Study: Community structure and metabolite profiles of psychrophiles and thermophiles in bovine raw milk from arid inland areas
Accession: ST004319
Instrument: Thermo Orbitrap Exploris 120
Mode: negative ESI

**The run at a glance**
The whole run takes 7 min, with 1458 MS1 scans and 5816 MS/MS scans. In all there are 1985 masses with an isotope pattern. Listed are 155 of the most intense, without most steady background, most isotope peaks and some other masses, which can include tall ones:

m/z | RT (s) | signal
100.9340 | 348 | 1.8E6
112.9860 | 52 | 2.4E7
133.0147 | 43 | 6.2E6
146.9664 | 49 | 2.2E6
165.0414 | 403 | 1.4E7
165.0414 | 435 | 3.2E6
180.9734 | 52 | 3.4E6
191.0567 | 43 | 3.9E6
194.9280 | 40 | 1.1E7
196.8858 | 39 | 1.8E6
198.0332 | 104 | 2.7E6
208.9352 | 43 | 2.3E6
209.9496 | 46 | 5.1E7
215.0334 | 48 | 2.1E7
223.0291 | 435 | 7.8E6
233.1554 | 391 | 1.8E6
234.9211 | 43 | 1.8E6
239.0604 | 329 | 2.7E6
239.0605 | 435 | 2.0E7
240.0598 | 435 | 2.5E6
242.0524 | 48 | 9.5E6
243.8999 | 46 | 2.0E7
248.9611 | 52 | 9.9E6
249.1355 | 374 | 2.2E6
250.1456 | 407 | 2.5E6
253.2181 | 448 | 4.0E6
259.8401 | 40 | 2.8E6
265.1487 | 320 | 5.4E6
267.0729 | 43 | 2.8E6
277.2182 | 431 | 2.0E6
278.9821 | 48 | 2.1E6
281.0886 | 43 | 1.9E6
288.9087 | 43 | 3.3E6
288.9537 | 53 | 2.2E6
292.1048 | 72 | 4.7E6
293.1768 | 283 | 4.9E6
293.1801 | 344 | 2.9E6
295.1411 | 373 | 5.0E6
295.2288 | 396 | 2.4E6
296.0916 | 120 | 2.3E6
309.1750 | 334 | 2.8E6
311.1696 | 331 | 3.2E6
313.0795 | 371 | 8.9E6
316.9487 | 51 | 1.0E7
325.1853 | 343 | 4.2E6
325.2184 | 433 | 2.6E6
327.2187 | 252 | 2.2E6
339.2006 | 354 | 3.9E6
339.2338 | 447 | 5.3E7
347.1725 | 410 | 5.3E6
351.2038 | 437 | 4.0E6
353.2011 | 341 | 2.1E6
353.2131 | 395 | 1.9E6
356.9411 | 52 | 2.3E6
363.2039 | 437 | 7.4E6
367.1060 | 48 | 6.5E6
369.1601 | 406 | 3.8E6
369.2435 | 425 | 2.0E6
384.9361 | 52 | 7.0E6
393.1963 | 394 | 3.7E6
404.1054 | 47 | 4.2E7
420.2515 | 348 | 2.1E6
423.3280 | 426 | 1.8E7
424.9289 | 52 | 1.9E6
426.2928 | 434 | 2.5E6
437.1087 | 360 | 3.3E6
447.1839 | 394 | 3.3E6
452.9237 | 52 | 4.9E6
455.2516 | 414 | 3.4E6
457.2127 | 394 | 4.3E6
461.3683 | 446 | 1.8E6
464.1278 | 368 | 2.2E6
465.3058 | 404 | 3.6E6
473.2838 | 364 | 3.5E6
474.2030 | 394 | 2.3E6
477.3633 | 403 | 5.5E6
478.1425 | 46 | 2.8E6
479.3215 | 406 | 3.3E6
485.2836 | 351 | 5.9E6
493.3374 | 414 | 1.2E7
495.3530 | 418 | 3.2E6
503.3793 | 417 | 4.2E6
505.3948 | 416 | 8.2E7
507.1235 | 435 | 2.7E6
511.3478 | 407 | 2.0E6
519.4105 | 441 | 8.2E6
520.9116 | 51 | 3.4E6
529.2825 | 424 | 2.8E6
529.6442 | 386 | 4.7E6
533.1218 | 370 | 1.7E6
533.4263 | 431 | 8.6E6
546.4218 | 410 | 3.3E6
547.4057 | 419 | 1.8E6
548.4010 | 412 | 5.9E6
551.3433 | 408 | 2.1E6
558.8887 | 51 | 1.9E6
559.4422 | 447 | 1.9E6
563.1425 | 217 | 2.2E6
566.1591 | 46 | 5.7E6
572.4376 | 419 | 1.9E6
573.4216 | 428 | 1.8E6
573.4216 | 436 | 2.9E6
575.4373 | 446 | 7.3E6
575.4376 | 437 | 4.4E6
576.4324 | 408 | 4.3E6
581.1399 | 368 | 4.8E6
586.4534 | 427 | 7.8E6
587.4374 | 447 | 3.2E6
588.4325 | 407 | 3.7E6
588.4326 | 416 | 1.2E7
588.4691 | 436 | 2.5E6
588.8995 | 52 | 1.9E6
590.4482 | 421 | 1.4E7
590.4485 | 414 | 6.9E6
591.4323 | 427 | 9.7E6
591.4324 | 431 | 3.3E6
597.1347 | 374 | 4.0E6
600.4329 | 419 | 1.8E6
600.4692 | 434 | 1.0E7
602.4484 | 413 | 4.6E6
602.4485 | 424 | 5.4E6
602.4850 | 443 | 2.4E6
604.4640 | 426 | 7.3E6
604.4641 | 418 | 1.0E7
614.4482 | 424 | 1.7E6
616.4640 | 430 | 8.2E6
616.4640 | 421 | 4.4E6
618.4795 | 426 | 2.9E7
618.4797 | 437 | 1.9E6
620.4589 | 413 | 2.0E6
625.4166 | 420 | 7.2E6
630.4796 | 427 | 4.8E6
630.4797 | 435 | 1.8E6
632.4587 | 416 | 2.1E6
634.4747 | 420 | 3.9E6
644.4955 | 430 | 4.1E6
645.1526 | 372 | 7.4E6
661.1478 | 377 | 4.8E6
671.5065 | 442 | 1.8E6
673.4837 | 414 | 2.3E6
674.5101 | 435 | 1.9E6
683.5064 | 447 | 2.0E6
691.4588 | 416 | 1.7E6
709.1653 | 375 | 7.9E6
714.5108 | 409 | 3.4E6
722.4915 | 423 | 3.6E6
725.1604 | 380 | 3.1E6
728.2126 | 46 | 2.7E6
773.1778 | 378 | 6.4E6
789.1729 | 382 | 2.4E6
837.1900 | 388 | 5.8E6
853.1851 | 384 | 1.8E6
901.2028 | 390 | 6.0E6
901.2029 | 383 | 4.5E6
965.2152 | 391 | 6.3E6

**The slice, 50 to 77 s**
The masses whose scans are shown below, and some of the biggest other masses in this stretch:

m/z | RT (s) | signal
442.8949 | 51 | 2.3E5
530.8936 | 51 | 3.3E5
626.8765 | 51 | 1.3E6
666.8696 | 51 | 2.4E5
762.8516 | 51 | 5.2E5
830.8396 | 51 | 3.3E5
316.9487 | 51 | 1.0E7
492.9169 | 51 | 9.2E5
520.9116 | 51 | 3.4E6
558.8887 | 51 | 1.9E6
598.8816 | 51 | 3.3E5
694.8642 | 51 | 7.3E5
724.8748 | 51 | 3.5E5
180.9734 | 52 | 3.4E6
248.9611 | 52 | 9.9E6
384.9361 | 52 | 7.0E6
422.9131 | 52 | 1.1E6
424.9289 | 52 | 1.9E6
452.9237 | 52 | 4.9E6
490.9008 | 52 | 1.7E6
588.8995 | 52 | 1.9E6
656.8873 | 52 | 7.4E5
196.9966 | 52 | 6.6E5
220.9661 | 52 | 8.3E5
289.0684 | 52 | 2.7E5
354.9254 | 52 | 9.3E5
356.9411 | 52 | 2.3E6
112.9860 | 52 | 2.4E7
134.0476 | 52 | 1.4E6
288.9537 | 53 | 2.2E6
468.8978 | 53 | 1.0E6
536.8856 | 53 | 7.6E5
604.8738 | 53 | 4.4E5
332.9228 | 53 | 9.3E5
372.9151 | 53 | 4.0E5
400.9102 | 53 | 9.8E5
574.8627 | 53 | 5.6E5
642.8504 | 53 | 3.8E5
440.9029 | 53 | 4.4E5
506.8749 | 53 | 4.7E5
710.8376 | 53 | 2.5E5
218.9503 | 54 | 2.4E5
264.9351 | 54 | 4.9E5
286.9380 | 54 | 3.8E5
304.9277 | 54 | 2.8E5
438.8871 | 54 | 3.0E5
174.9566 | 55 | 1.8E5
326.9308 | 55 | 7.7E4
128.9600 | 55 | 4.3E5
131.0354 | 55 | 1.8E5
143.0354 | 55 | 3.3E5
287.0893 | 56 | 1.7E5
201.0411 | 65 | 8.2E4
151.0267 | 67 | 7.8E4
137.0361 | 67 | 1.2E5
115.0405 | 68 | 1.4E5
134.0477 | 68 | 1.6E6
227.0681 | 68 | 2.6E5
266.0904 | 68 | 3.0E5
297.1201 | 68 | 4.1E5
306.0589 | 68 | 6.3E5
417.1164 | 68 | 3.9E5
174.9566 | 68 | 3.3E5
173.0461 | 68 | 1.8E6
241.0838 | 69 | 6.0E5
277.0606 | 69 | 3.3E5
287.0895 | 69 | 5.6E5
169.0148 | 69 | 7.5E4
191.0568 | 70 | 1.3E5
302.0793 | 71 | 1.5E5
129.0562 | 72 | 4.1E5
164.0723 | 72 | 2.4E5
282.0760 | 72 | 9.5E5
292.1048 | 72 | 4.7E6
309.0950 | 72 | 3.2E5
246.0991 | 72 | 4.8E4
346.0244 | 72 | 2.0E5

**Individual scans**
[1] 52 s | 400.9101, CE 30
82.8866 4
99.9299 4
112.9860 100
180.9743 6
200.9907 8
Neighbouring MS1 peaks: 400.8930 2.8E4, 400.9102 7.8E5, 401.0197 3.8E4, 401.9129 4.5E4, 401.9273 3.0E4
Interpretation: Reads as inorganic or metal-containing ion. Confidence 0.65.

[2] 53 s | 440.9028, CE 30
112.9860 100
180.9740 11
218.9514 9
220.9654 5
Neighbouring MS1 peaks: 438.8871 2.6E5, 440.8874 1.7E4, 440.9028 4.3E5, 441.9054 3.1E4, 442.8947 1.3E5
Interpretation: Reads as inorganic or metal-containing ion. Confidence 0.65.

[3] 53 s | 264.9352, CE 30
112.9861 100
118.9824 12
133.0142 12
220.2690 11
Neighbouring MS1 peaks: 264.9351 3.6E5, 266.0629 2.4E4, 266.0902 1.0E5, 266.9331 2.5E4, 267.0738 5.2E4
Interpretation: Reads as inorganic or metal-containing ion. Confidence 0.65.

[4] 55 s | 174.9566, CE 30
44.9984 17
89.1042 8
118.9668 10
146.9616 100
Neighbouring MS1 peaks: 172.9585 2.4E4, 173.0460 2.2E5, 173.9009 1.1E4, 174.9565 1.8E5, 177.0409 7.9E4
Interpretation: Tentative composition CH5O6P2-. This scan alone may not settle the call. Confidence 0.69.
Peak formulas, by exact mass: 44.9984 = CHO2- (loss of H4O4P2); 146.9616 = H5O5P2- (loss of CO)
Possible structures for CH6O6P2 [M-H]- (probability): Medronic acid, O=P(O)(O)CP(=O)(O)O: 0.32; something else: 0.68

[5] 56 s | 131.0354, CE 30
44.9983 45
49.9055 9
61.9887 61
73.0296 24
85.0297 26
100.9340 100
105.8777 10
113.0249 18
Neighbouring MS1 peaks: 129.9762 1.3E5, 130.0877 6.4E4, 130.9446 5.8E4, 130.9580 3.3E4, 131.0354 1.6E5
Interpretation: The ion is C5H7O4-.

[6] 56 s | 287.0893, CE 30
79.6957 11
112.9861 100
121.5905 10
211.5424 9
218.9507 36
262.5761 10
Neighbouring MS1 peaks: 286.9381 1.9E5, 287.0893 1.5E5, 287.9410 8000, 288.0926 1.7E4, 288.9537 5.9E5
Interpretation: The ion is C11H15N2O7-. This scan alone may not settle the call. Much of the strong signal is not assigned to this ion. The spectrum may be mixed.

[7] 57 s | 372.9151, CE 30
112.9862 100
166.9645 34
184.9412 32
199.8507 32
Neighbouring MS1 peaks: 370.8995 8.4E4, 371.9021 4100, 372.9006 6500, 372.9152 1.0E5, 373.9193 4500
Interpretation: Reads as inorganic or metal-containing ion. Confidence 0.65.

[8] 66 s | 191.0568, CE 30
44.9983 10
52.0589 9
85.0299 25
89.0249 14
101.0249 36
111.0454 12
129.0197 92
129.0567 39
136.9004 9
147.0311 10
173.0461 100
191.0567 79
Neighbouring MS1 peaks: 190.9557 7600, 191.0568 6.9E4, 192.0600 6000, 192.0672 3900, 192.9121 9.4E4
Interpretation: The ion is C7H11O6-. Confidence 1.00.
Peak formulas, by exact mass: 44.9983 = CHO2- (loss of C6H10O4); 85.0299 = C4H5O2- (loss of C3H6O4); 89.0249 = C3H5O3- (loss of C4H6O3); 101.0249 = C4H5O3- (loss of C3H6O3); 111.0454 = C6H7O2- (loss of CH4O4); 129.0197 = C5H5O4- (loss of C2H6O2); 129.0567 = C6H9O3- (loss of CH2O3); 147.0311 = C5H7O5- (loss of C2H4O); 173.0461 = C7H9O5- (loss of H2O); 191.0567 = C7H11O6- (precursor)

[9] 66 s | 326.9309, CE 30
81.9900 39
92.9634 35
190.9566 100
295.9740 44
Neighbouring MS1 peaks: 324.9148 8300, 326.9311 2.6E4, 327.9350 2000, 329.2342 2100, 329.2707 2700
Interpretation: Reads as inorganic or metal-containing ion. Confidence 0.65.

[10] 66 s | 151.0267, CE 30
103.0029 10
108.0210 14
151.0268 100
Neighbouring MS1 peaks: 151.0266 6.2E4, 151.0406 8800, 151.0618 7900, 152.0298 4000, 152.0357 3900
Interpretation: The ion is C5H3N4O2-. Possibly formed in the source. Confidence 0.98.
Peak formulas, by exact mass: 108.0210 = C4H2N3O- (loss of HNCO); 151.0268 = C5H3N4O2- (precursor)

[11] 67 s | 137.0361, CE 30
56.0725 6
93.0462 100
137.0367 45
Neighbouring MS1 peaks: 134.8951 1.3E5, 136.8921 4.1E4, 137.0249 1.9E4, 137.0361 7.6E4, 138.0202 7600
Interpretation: C6H5N2O2-; most likely C6H6N2O2 as [M-H]-. No structure assigned. This scan alone may not settle the call. Confidence 0.86.
Peak formulas, by exact mass: 93.0462 = C5H5N2- (loss of CO2); 137.0367 = C6H5N2O2- (precursor)
Possible structures for C6H6N2O2 [M-H]- (probability): Urocanic acid, O=C(O)C=Cc1cnc[nH]1: 0.29; 2-methanimidoyl-1H-pyrrole-3-carboxylic acid, N=Cc1[nH]ccc1C(=O)O: 0.06; 6-aminonicotinic acid, Nc1ccc(C(=O)O)cn1: 0.05; something else: 0.60

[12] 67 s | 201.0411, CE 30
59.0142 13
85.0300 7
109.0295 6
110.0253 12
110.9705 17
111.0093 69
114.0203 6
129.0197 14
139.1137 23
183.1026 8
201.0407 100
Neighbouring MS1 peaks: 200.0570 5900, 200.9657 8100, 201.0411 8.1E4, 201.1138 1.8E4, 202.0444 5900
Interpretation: The ion is C8H9O6-. Confidence 0.99.
Peak formulas, by exact mass: 59.0142 = C2H3O2- (loss of C6H6O4); 85.0300 = C4H5O2- (loss of C4H4O4); 109.0295 = C6H5O2- (loss of C2H4O4); 111.0093 = C5H3O3- (loss of C3H6O3); 129.0197 = C5H5O4- (loss of C3H4O2); 201.0407 = C8H9O6- (precursor)
Possible structures for C8H10O6 [M-H]- (probability): 3-ethoxycarbonylpent-2-enedioic acid, CCOC(=O)C(=CC(=O)O)CC(=O)O: 0.16; something else: 0.84

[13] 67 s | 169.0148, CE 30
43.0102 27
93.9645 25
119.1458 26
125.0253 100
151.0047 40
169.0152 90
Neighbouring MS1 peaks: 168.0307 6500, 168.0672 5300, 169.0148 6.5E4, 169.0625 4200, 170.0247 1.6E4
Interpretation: The ion is C7H5O5-. Confidence 1.00.
Peak formulas, by exact mass: 125.0253 = C6H5O3- (loss of CO2); 169.0152 = C7H5O5- (precursor)

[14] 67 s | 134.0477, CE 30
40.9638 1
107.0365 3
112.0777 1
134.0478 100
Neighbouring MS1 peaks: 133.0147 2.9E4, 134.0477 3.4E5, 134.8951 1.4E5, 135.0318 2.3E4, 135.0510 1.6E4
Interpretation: C5H4N5-; most likely C5H5N5 as [M-H]-. No structure assigned. Confidence 0.98.
Peak formulas, by exact mass: 107.0365 = C4H3N4- (loss of HCN); 134.0478 = C5H4N5- (precursor)
Possible structures for C5H5N5 [M-H]- (probability): Adenine, Nc1nc[nH]c2ncnc1-2: 0.48; 1H-Pyrazolo[3,4-d]pyrimidin-4-amine, Nc1ncnc2[nH]ncc12: 0.04; something else: 0.48

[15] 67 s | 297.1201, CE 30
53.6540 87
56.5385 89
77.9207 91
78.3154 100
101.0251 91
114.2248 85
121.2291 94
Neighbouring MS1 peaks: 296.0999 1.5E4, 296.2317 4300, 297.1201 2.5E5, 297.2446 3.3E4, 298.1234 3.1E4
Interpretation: The ion is C11H21O9-. This scan alone may not settle the call. Much of the strong signal is not assigned to this ion.

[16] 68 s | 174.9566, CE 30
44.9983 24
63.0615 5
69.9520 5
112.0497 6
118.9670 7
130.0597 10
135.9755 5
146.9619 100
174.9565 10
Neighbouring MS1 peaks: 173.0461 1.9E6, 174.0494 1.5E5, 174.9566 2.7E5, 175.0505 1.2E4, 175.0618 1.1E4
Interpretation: The ion is CH3O8S-. Possibly formed in the source. Confidence 0.95.
Peak formulas, by exact mass: 44.9983 = CHO2- (loss of H2O6S); 174.9565 = CH3O8S- (precursor)

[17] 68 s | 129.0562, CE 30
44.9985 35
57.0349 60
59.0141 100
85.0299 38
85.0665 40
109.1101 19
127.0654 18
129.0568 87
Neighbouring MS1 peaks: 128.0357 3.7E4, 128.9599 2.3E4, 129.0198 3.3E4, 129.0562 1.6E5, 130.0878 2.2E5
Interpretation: The ion is C6H9O3-. Confidence 1.00.
Peak formulas, by exact mass: 44.9985 = CHO2- (loss of C5H8O); 57.0349 = C3H5O- (loss of C3H4O2); 59.0141 = C2H3O2- (loss of C4H6O); 85.0299 = C4H5O2- (loss of C2H4O); 85.0665 = C5H9O- (loss of CO2); 129.0568 = C6H9O3- (precursor)

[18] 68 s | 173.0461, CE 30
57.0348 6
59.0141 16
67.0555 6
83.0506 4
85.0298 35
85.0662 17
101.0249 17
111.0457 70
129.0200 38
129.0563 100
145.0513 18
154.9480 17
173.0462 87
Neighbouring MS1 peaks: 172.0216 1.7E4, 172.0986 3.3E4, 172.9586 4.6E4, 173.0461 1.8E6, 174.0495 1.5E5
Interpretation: The ion is C7H9O5-. Confidence 1.00.
Peak formulas, by exact mass: 57.0348 = C3H5O- (loss of C4H4O4); 59.0141 = C2H3O2- (loss of C5H6O3); 67.0555 = C5H7- (loss of C2H2O5); 83.0506 = C5H7O- (loss of C2H2O4); 85.0298 = C4H5O2- (loss of C3H4O3); 85.0662 = C5H9O- (loss of C2O4); 101.0249 = C4H5O3- (loss of C3H4O2); 111.0457 = C6H7O2- (loss of CH2O3); 129.0200 = C5H5O4- (loss of C2H4O); 129.0563 = C6H9O3- (loss of CO2); 145.0513 = C6H9O4- (loss of CO); 173.0462 = C7H9O5- (precursor)

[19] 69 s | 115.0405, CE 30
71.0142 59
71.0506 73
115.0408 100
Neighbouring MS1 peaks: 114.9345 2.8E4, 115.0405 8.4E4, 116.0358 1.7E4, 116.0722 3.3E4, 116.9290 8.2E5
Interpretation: C5H7O3-; most likely C5H8O3 as [M-H]-. No structure assigned. Confidence 0.98.
Peak formulas, by exact mass: 71.0142 = C3H3O2- (loss of C2H4O); 71.0506 = C4H7O- (loss of CO2); 115.0408 = C5H7O3- (precursor)
Possible structures for C5H8O3 [M-H]- (probability): Levulinic acid, CC(=O)CCC(=O)O: 0.25; 3-hydroxycyclobutane-1-carboxylic acid, O=C(O)C1CC(O)C1: 0.11; 5-oxopentanoate, O=CCCCC(=O)O: 0.09; something else: 0.55

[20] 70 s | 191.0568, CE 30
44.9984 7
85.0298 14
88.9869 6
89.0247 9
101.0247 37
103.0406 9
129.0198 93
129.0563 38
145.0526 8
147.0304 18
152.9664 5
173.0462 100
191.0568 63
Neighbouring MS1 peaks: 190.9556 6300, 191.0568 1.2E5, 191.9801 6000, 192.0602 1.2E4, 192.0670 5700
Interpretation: The ion is C7H11O6-. Confidence 1.00.
Peak formulas, by exact mass: 44.9984 = CHO2- (loss of C6H10O4); 85.0298 = C4H5O2- (loss of C3H6O4); 89.0247 = C3H5O3- (loss of C4H6O3); 101.0247 = C4H5O3- (loss of C3H6O3); 103.0406 = C4H7O3- (loss of C3H4O3); 129.0198 = C5H5O4- (loss of C2H6O2); 129.0563 = C6H9O3- (loss of CH2O3); 147.0304 = C5H7O5- (loss of C2H4O); 173.0462 = C7H9O5- (loss of H2O); 191.0568 = C7H11O6- (precursor)

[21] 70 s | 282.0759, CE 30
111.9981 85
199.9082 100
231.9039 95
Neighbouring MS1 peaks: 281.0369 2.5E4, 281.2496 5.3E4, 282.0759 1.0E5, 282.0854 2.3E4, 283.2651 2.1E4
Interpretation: Tentative composition C10H17ClNO6-. Another ion of the same compound would help confirm this.

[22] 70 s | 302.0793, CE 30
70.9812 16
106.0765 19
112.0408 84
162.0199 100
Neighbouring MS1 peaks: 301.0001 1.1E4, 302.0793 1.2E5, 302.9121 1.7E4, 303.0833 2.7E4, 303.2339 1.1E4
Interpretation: Tentative composition C14H12N3O5-. This scan alone may not settle the call. Confidence 0.75.
Peak formulas, by exact mass: 112.0408 = C5H6NO2- (loss of C9H6N2O3)

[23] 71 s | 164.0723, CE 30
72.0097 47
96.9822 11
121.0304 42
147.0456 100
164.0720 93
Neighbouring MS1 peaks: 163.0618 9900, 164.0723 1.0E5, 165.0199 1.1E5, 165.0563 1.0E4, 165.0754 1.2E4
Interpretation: Phenylalanine, NC(Cc1ccccc1)C(=O)O; C9H11NO2, [M-H]-. No standard was run. Confidence 0.94.
Peak formulas, by exact mass: 72.0097 = C2H2NO2- (loss of C7H8); 121.0304 = C7H5O2- (loss of C2H5N); 147.0456 = C9H7O2- (loss of NH3); 164.0720 = C9H10NO2- (precursor)
Possible structures for C9H11NO2 [M-H]- (probability): Phenylalanine, NC(Cc1ccccc1)C(=O)O: 0.94; something else: 0.06

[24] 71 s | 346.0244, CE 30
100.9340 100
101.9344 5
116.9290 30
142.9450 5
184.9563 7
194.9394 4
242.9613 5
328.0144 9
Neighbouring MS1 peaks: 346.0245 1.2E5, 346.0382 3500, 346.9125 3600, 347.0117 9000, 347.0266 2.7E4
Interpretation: Reads as inorganic or metal-containing ion. Confidence 0.65.

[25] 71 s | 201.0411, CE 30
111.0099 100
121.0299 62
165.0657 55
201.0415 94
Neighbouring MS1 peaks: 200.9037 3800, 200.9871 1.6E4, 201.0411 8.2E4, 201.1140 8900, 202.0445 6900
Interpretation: The ion is C8H9O6-. Confidence 0.97.
Peak formulas, by exact mass: 111.0099 = C5H3O3- (loss of C3H6O3); 121.0299 = C7H5O2- (loss of CH4O4); 201.0415 = C8H9O6- (precursor)
Possible structures for C8H10O6 [M-H]- (probability): Ethyl aconitate, CCOC(=O)C=C(CC(=O)O)C(=O)O: 0.09; 2-(3-ethoxy-3-oxopropylidene)propanedioic acid, CCOC(=O)CC=C(C(=O)O)C(=O)O: 0.03; 2-(1,2-dihydroxypropyl)-1,3-dioxepine-4,7-dione, CC(O)C(O)C1OC(=O)C=CC(=O)O1: 0.03; something else: 0.85

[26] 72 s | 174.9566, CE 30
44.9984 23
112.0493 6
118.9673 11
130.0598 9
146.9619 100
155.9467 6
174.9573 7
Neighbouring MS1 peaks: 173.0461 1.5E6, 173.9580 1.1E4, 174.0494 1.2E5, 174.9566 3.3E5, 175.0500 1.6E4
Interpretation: The ion is CH3O8S-. Possibly formed in the source. Confidence 0.96.
Peak formulas, by exact mass: 44.9984 = CHO2- (loss of H2O6S); 174.9573 = CH3O8S- (precursor)

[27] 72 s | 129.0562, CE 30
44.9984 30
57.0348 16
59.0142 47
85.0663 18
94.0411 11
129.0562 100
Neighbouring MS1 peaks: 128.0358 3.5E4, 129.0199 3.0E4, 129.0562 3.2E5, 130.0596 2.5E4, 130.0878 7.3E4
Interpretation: The ion is C6H9O3-. Confidence 1.00.
Peak formulas, by exact mass: 44.9984 = CHO2- (loss of C5H8O); 57.0348 = C3H5O- (loss of C3H4O2); 59.0142 = C2H3O2- (loss of C4H6O); 85.0663 = C5H9O- (loss of CO2); 129.0562 = C6H9O3- (precursor)

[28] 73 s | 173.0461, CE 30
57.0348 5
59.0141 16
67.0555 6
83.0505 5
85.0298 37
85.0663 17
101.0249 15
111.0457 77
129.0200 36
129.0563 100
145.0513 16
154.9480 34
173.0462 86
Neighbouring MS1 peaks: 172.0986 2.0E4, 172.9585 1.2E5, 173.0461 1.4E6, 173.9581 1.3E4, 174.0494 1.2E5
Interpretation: The ion is C7H9O5-. Confidence 1.00.
Peak formulas, by exact mass: 57.0348 = C3H5O- (loss of C4H4O4); 59.0141 = C2H3O2- (loss of C5H6O3); 67.0555 = C5H7- (loss of C2H2O5); 83.0505 = C5H7O- (loss of C2H2O4); 85.0298 = C4H5O2- (loss of C3H4O3); 85.0663 = C5H9O- (loss of C2O4); 101.0249 = C4H5O3- (loss of C3H4O2); 111.0457 = C6H7O2- (loss of CH2O3); 129.0200 = C5H5O4- (loss of C2H4O); 129.0563 = C6H9O3- (loss of CO2); 145.0513 = C6H9O4- (loss of CO); 173.0462 = C7H9O5- (precursor)

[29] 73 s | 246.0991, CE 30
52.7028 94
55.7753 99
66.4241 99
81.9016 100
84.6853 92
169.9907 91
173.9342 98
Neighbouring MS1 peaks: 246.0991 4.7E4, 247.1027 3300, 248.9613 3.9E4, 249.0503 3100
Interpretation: Comes out with scan 21, and together they fit one molecule, C10H17NO6, as [M+Cl]- there and [M-H]- here. That would make the ion C10H16NO6-.

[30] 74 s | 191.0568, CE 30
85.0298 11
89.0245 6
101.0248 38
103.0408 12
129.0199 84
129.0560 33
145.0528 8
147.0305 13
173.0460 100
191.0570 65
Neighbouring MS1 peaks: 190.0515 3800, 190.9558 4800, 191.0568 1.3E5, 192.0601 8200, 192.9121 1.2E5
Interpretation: The ion is C7H11O6-. Confidence 1.00.
Peak formulas, by exact mass: 85.0298 = C4H5O2- (loss of C3H6O4); 89.0245 = C3H5O3- (loss of C4H6O3); 101.0248 = C4H5O3- (loss of C3H6O3); 103.0408 = C4H7O3- (loss of C3H4O3); 129.0199 = C5H5O4- (loss of C2H6O2); 129.0560 = C6H9O3- (loss of CH2O3); 147.0305 = C5H7O5- (loss of C2H4O); 173.0460 = C7H9O5- (loss of H2O); 191.0570 = C7H11O6- (precursor)

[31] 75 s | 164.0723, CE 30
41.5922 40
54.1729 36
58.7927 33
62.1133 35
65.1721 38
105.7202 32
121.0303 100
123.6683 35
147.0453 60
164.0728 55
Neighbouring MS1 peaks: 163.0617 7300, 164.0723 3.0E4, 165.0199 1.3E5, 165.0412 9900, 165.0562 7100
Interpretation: Phenylalanine, NC(Cc1ccccc1)C(=O)O; C9H11NO2, [M-H]-. No standard was run. Much of the strong signal is not assigned to this ion.

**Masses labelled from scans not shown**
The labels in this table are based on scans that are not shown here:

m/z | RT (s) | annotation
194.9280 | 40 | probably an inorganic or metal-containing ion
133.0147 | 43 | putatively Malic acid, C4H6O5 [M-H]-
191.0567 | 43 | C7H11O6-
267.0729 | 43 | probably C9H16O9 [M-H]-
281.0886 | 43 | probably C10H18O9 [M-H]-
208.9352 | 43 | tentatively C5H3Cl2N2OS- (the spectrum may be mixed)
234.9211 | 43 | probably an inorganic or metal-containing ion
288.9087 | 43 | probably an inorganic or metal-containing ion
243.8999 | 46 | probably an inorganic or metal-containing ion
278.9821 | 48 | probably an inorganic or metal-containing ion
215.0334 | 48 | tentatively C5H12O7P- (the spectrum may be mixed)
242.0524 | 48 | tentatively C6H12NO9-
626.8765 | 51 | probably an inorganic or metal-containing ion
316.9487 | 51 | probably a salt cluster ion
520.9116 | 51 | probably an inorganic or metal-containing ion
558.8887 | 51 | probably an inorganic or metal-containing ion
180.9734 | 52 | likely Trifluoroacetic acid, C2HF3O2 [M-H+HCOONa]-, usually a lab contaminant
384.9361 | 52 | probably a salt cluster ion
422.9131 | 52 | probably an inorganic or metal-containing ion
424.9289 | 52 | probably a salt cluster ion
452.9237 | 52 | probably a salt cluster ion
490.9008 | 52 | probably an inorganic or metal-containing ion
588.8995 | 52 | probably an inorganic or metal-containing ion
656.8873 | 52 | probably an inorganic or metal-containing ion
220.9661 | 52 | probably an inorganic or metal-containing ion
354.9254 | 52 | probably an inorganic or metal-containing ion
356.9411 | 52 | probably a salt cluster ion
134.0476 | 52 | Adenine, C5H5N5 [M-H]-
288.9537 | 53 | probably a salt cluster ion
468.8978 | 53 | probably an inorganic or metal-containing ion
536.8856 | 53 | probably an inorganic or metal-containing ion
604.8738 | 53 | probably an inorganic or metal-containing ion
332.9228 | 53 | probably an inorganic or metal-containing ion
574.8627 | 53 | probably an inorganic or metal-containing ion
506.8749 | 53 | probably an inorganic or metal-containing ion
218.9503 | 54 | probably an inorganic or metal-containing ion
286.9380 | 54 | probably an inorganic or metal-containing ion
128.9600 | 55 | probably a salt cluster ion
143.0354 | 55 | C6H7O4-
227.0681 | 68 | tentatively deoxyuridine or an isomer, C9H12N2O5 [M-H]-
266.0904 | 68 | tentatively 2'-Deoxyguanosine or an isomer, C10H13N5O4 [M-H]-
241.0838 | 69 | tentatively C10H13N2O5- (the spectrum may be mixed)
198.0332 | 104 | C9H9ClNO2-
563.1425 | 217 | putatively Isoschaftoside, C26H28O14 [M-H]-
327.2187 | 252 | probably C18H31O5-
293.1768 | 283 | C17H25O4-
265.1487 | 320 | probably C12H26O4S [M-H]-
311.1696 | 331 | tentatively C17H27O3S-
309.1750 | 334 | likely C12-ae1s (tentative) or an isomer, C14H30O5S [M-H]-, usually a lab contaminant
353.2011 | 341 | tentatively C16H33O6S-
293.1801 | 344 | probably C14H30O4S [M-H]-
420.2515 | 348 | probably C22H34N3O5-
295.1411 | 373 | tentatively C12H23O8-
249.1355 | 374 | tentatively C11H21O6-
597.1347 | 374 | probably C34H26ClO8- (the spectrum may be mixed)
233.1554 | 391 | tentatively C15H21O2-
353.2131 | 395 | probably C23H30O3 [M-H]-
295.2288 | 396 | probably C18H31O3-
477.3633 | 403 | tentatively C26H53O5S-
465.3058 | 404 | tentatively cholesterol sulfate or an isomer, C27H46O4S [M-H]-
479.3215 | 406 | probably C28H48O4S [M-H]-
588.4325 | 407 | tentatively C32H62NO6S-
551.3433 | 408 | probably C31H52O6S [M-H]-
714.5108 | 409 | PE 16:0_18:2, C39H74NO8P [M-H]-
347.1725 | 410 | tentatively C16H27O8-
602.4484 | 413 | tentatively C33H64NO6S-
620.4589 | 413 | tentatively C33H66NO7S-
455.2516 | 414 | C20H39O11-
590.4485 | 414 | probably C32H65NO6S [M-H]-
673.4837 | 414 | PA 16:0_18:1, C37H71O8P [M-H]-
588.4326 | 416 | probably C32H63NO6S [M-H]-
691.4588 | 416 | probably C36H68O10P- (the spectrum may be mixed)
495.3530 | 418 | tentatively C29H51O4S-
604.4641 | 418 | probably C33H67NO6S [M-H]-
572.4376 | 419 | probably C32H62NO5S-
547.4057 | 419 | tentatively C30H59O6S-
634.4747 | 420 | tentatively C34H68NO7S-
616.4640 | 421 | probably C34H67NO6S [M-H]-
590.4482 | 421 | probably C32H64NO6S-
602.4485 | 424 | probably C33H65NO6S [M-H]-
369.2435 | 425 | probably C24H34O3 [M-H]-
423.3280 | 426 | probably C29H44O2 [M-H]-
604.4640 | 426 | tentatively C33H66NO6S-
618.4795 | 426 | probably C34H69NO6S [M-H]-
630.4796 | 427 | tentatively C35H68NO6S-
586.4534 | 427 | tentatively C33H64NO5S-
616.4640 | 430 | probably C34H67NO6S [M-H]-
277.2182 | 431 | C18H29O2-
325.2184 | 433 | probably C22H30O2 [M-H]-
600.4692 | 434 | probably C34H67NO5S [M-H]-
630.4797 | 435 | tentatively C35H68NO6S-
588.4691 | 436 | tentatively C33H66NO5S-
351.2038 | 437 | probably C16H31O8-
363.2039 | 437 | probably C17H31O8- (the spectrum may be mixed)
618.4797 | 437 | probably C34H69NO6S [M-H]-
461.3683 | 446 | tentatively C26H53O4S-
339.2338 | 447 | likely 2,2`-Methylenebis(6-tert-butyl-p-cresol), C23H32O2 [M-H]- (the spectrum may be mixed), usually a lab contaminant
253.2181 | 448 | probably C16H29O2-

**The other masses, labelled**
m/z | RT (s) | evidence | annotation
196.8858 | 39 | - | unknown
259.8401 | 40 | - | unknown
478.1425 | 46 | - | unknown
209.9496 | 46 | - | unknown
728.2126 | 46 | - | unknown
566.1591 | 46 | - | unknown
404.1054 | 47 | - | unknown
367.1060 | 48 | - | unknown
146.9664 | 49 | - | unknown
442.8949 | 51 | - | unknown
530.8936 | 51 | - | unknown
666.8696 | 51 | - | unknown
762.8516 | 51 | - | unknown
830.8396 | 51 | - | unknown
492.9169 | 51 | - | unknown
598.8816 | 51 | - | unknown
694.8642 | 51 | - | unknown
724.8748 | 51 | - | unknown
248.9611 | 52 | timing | probably [2M+Na-2H]- of the molecule that gives 180.9734 (likely Trifluoroacetic acid), usually a lab contaminant
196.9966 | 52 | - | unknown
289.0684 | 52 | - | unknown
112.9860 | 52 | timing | probably [M-H]- of the molecule that gives 180.9734 (likely Trifluoroacetic acid), usually a lab contaminant
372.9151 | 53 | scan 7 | probably an inorganic or metal-containing ion
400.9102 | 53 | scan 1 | probably an inorganic or metal-containing ion
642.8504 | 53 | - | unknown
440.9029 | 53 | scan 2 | probably an inorganic or metal-containing ion
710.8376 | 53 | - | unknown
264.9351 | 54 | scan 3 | probably an inorganic or metal-containing ion
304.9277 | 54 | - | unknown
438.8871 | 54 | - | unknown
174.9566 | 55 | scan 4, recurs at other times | tentatively CH5O6P2- (perhaps background, or a peak's tail)
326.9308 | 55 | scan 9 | probably an inorganic or metal-containing ion
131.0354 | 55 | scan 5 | probably C5H7O4-
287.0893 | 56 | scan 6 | probably C11H15N2O7- (the spectrum may be mixed)
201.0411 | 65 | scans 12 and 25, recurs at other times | C8H9O6- (perhaps background, or a peak's tail)
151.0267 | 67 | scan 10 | probably C5H3N4O2-
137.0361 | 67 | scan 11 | probably C6H6N2O2 [M-H]-
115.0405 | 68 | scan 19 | probably C5H8O3 [M-H]-
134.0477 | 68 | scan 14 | probably C5H5N5 [M-H]-
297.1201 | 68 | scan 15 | probably C11H21O9- (the spectrum may be mixed)
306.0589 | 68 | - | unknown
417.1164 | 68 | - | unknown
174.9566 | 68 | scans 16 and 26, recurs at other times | probably CH3O8S- (perhaps background, or a peak's tail)
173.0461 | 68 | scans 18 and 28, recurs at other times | C7H9O5- (perhaps background, or a peak's tail)
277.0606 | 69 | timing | probably [M+Cl]- of the molecule that gives 241.0838 (tentatively C10H14N2O5)
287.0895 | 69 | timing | probably [M+HCOO]- of the molecule that gives 241.0838 (tentatively C10H14N2O5)
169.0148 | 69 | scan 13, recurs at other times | C7H5O5- (perhaps background, or a peak's tail)
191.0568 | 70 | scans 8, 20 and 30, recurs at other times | C7H11O6- (perhaps background, or a peak's tail)
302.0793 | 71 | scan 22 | tentatively C14H12N3O5-
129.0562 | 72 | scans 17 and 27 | C6H9O3-
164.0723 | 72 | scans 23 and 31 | Phenylalanine, C9H11NO2 [M-H]-
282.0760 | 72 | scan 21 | tentatively C10H17ClNO6-, which with 246.0991, 292.1048 and 309.0950 fits [M+Cl]- of C10H17NO6
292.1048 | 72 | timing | probably [M+HCOO]- of the molecule that gives 282.0760 (tentatively C10H17NO6)
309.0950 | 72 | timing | probably [M+NO3]- of the molecule that gives 282.0760 (tentatively C10H17NO6)
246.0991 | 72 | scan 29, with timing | probably [M-H]- of the molecule that gives 282.0760 (tentatively C10H17NO6)
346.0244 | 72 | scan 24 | probably an inorganic or metal-containing ion
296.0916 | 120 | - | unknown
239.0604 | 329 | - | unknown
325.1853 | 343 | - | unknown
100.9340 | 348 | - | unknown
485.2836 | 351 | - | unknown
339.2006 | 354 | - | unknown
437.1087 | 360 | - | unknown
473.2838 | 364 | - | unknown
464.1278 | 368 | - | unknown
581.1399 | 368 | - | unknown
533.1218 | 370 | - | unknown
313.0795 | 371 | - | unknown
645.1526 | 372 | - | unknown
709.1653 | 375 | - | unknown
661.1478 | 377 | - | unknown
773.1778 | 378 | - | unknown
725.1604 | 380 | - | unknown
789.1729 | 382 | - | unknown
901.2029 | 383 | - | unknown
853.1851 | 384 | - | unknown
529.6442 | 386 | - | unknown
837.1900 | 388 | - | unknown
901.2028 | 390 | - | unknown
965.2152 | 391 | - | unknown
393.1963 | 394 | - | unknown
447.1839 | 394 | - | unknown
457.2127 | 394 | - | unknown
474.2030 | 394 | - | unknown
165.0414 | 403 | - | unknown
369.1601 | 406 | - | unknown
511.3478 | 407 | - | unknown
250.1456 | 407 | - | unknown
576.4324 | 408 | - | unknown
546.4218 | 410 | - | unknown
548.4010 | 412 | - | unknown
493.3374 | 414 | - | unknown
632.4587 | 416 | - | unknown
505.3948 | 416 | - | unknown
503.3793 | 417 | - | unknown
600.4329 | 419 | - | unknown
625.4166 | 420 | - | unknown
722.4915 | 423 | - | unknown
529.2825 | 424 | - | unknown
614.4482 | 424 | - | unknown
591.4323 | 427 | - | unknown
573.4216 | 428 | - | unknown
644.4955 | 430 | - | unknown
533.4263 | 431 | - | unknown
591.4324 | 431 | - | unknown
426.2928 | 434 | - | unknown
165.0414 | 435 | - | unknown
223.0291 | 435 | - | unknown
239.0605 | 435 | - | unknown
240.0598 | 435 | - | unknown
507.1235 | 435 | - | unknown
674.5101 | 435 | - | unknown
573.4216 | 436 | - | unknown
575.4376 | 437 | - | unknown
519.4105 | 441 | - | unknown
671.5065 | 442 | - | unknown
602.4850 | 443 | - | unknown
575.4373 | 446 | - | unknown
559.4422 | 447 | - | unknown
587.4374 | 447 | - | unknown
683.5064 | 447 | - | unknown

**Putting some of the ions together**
- At 52 s, 3 masses probably come from one molecule, likely Trifluoroacetic acid (C2HF3O2), usually a lab contaminant: 180.9734 [M-H+HCOONa]-, 112.9860 [M-H]- and 248.9611 [2M+Na-2H]-.
- At 69 s, 3 masses probably come from one molecule, C10H14N2O5: 241.0838 [M-H]-, 287.0895 [M+HCOO]- and 277.0606 [M+Cl]-.
- At 72 s, 4 masses probably come from one molecule, C10H17NO6: 282.0760 [M+Cl]-, 246.0991 [M-H]-, 292.1048 [M+HCOO]- and 309.0950 [M+NO3]-.